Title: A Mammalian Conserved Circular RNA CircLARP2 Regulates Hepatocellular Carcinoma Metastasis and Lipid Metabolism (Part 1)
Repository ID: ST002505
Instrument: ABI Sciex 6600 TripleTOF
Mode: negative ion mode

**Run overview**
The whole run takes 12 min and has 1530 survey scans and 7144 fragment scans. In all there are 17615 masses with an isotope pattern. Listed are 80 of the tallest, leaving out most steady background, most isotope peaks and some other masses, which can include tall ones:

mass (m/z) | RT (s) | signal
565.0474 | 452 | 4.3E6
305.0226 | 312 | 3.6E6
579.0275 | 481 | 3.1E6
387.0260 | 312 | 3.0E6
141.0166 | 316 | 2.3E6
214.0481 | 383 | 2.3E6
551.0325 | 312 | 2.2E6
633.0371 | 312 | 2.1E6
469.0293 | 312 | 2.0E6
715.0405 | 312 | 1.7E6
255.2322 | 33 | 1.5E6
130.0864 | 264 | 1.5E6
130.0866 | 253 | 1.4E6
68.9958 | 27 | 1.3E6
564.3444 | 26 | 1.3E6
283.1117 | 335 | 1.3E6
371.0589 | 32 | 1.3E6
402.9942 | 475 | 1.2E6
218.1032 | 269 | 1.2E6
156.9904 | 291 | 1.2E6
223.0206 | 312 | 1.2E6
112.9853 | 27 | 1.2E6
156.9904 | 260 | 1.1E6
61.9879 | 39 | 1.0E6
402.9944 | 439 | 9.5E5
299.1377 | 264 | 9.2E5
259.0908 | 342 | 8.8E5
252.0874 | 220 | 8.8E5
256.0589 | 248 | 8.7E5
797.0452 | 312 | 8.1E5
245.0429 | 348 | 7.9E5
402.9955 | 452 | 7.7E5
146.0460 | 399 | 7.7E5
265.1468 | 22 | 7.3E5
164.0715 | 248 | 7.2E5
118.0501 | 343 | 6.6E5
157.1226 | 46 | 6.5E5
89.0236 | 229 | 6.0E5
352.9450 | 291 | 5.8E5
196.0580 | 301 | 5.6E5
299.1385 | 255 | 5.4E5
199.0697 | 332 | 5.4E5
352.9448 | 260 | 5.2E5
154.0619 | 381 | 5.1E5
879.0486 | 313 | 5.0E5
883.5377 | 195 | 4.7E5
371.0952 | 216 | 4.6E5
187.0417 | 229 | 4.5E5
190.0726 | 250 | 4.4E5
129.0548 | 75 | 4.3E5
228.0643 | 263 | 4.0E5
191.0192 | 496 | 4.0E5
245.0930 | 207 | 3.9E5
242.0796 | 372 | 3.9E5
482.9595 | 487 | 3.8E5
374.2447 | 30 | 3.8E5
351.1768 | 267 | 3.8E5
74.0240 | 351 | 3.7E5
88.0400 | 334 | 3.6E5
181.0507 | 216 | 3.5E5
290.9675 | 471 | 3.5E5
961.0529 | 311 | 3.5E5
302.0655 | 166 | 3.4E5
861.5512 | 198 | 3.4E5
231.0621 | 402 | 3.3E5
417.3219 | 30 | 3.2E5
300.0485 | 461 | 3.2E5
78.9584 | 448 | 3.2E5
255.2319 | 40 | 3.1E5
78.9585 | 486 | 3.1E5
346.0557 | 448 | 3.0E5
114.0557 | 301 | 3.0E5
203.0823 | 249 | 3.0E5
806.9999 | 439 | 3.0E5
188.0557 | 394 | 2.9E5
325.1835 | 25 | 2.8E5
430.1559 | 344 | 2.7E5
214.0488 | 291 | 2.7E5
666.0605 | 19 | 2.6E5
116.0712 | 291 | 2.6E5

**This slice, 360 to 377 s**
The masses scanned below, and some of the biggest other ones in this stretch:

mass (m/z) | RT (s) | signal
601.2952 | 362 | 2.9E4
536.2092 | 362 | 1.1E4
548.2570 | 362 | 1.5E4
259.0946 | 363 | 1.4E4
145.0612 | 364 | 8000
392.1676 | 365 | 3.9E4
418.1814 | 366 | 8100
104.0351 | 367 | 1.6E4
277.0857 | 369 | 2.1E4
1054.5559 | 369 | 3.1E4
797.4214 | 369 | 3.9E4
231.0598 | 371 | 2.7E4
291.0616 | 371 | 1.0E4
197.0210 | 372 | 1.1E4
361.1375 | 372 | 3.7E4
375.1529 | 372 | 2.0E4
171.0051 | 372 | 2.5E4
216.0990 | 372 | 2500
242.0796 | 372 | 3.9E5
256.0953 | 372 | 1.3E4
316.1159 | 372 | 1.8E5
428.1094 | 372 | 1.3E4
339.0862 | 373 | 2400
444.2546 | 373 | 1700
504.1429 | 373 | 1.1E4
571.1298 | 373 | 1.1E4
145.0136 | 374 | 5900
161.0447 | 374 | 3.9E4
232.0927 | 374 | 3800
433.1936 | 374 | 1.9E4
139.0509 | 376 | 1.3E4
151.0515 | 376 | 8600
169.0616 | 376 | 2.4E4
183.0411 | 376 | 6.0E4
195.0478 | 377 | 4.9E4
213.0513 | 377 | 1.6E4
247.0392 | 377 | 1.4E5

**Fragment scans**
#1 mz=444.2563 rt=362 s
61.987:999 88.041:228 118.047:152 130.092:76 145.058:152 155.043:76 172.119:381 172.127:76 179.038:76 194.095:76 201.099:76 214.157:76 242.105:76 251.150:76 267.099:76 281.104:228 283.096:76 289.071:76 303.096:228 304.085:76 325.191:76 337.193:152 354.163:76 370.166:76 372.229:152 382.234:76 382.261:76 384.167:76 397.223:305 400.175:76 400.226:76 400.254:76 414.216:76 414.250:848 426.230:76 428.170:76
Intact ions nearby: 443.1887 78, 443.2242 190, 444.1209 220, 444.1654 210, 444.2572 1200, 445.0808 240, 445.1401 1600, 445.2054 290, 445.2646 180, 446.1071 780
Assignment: Small ions: 172.119 C6H14N5O-, 88.041 C3H6NO2-.

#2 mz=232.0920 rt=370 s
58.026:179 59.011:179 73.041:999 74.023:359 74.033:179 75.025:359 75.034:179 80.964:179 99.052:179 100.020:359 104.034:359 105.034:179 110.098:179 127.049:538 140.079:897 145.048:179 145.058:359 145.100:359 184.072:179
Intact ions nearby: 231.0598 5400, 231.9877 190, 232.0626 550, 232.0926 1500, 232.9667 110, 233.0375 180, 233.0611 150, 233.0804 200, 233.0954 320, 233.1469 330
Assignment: Small ions: 73.041 C2H5N2O-.

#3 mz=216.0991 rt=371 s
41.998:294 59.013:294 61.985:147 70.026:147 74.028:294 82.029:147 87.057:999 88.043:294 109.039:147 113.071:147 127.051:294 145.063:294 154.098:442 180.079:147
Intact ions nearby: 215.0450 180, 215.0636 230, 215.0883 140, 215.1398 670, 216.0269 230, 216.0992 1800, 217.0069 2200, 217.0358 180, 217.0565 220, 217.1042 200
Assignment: Ion formula C8H14N3O4-; adduct and structure open. Confidence 1.00. Class: Carboxylic acids and derivatives.
Peak assignments: 41.998 = CNO- (loss of C7H14N2O3); 82.029 = C4H4NO- (loss of C4H10N2O3); 87.057 = C3H7N2O- (loss of C5H7NO3); 127.051 = C5H7N2O2- (loss of C3H7NO2); 145.063 = C8H7N3-•; 154.098 = C7H12N3O- (loss of CH2O3); 180.079 = C8H10N3O2- (loss of 2 H2O)

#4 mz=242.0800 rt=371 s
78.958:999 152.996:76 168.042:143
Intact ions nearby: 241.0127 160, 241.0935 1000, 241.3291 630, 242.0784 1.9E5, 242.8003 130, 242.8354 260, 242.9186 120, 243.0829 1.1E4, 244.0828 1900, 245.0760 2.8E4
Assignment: Ion formula C7H17NO6P-; adduct and structure open. Confidence 1.00.
Peak assignments: 78.958 = O3P- (loss of C7H17NO3); 152.996 = C3H6O5P- (loss of C4H11NO); 168.042 = C4H11NO4P- (loss of C3H6O2)

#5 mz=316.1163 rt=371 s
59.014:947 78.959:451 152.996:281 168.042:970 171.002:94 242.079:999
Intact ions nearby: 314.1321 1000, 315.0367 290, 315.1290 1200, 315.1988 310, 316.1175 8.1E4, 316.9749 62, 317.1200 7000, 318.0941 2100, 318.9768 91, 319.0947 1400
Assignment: [M+CH3COO]- of C8H20NO6P: Glycero-3-phosphocholine, C[N+](C)(C)CCOP(=O)([O-])OCC(O)CO. Confidence 0.99.
Structure candidates for C8H20NO6P [M+CH3COO]-, most likely first: Glycero-3-phosphocholine, C[N+](C)(C)CCOP(=O)([O-])OCC(O)CO, p=0.99; none of these, p=0.01
Peak assignments: 59.014 = C2H3O2-; 78.959 = O3P- metaphosphate; 152.996 = C3H6O5P- glycerophosphate minus water; 168.042 = C4H11NO4P- (loss of C6H12O4); 242.079 = C7H17NO6P- (piece *[N+](C)(C)CCOP(=O)([O-])OCC(O)CO)

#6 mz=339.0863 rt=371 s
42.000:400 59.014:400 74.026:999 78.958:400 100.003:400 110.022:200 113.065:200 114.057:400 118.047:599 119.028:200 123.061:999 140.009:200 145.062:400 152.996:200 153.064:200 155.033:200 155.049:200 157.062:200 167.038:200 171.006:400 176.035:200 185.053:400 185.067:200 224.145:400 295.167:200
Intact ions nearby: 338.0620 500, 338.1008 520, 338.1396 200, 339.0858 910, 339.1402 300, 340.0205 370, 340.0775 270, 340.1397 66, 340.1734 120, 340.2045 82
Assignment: Small ions: 100.003 C3H2NO3-, 74.026 C2H4NO2-, 59.014 C2H3O2-. Often a marker: 74.026 (glycinate); isomers are possible.

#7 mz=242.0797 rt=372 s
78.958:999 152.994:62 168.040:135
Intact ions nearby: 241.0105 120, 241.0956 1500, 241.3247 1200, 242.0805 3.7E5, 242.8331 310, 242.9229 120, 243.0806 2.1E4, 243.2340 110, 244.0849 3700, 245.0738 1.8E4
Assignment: Ion formula C7H17NO6P-; adduct and structure open. Confidence 1.00. Class: Organic phosphoric acids and derivatives.
Peak assignments: 78.958 = O3P- (loss of C7H17NO3)

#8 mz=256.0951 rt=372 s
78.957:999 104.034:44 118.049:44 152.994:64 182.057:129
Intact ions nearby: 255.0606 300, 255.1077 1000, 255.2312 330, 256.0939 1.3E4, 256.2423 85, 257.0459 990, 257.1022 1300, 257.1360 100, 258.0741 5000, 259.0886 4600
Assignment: Elutes with scan 5, and the two masses fit one molecule, C8H20NO6P, as [M+CH3COO]- there and [M-H]- here. That would make the ion C8H19NO6P-.

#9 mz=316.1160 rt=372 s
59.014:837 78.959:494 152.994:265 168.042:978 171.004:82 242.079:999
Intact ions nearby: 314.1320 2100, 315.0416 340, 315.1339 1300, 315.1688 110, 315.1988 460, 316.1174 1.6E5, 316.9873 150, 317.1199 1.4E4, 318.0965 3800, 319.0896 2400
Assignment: [M+CH3COO]- of C8H20NO6P: Glycero-3-phosphocholine, C[N+](C)(C)CCOP(=O)([O-])OCC(O)CO. Confidence 0.99.
Structure candidates for C8H20NO6P [M+CH3COO]-, most likely first: Glycero-3-phosphocholine, C[N+](C)(C)CCOP(=O)([O-])OCC(O)CO, p=0.99; none of these, p=0.01
Peak assignments: 59.014 = C2H3O2-; 78.959 = O3P- metaphosphate; 168.042 = C4H11NO4P- (loss of C6H12O4); 242.079 = C7H17NO6P- (piece *[N+](C)(C)CCOP(=O)([O-])OCC(O)CO)

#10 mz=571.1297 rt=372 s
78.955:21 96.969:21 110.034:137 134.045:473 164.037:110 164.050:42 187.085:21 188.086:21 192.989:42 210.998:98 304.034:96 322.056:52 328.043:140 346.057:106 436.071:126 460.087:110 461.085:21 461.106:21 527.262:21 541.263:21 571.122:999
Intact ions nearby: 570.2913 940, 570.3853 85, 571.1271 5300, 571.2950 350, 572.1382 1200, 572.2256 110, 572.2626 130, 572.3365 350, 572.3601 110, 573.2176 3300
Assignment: No annotation.

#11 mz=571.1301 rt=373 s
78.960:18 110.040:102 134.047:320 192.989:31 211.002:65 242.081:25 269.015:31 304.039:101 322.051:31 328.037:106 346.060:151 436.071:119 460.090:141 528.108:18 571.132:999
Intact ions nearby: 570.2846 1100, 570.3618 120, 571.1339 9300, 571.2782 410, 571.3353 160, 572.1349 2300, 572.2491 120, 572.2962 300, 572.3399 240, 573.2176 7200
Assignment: Likely formula C19H25N8O11P ([M-H]-, ion C19H24N8O11P-). This scan alone may not settle the call. Confidence 0.72.
Structure candidates for C19H25N8O11P [M-H]-, most likely first: CpA, Nc1ccn(C2OC(CO)C(OP(=O)(O)OCC3OC(n4cnc5c(N)ncnc54)C(O)C3O)C2O)c(=O)n1, p=0.15; Nc1ccn(C2OC(COP(=O)(O)OC3C(CO)OC(n4cnc5c(N)ncnc54)C3O)C(O)C2O)c(=O)n1, p=0.13; Nc1ccn(C2OC(COP(=O)(O)OC3C(O)C(CO)OC3n3cnc4c(N)ncnc43)C(O)C2O)c(=O)n1, p=0.09; Nc1ccn(C2OC(COP(=O)(O)OC3C(O)C(CO)OC3n3cnc4ncnc(N)c43)C(O)C2O)c(=O)n1, p=0.03; none of these, p=0.60

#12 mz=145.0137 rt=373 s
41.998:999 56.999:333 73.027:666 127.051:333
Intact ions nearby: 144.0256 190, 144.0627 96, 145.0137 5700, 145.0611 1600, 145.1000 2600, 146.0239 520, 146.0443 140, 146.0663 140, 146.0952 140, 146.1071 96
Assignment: Likely formula C5H6O5 ([M-H]-, ion C5H5O5-). Some main peaks are unassigned, so the spectrum may be mixed.

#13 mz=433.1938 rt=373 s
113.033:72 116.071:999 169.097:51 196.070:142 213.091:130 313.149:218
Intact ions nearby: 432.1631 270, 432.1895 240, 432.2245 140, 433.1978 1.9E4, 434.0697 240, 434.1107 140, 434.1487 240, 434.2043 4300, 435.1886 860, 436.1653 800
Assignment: Likely formula C17H30N4O9 ([M-H]-, ion C17H29N4O9-). Confidence 0.74.
Peak assignments: 116.071 = C5H10NO2-

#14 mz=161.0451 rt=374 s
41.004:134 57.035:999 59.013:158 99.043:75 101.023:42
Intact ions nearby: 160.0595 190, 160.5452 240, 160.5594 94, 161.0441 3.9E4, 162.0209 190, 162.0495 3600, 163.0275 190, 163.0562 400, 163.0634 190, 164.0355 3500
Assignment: Ion formula C6H9O5-; adduct and structure open. Possibly formed in the source. Confidence 1.00.
Peak assignments: 41.004 = C2HO- (loss of C4H8O4); 57.035 = C3H5O- (loss of C3H4O4); 59.013 = C2H3O2- (loss of C4H6O3); 101.023 = C4H5O3- (loss of C2H4O2)

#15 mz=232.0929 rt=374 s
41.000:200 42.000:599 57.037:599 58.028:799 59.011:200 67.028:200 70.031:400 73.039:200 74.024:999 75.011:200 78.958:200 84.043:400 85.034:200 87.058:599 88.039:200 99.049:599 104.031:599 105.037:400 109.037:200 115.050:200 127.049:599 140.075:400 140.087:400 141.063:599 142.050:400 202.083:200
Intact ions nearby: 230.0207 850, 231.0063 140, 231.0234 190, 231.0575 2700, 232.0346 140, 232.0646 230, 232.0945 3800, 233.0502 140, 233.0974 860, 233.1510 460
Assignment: Best ion formula, uncertain: C8H14N3O5-.

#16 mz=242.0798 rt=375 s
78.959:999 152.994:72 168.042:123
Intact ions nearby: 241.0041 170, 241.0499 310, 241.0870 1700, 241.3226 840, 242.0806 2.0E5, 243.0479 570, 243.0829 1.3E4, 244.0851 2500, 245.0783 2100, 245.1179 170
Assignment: Ion formula C7H17NO6P-; adduct and structure open. Confidence 1.00.
Peak assignments: 78.959 = O3P- (loss of C7H17NO3); 168.042 = C4H11NO4P- (loss of C3H6O2)

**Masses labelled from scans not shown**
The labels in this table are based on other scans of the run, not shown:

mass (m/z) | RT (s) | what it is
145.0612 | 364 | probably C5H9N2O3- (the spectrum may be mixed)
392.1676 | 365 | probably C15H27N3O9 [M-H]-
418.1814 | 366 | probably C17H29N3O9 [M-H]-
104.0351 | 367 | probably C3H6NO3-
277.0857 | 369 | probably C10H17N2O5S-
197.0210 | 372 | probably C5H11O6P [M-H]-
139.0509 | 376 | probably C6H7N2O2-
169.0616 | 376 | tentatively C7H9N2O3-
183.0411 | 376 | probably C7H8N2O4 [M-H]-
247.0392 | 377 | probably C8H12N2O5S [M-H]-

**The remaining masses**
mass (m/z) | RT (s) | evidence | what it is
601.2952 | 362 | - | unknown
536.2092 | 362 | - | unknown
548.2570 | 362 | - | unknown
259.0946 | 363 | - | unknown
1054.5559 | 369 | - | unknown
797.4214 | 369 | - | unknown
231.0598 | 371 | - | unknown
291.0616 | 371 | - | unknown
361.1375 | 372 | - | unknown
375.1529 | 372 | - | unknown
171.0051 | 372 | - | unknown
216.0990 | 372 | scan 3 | C8H14N3O4-
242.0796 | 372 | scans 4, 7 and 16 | C7H17NO6P-
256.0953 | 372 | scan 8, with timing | probably [M-H]- of the molecule that gives 316.1159 (Glycero-3-phosphocholine)
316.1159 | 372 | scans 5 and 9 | Glycero-3-phosphocholine, C8H20NO6P [M+CH3COO]-
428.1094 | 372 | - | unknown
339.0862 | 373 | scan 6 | unknown
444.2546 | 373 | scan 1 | unknown
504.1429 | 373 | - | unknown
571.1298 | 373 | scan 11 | probably C19H25N8O11P [M-H]-
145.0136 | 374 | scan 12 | probably C5H6O5 [M-H]- (the spectrum may be mixed)
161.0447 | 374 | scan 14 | C6H9O5-
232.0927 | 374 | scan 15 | tentatively C8H14N3O5-
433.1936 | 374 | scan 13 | probably C17H30N4O9 [M-H]-
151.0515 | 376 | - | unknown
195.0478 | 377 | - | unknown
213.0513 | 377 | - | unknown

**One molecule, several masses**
- At 372 s, 2 masses probably come from one molecule, Glycero-3-phosphocholine (C8H20NO6P): 316.1159 [M+CH3COO]- and 256.0953 [M-H]-.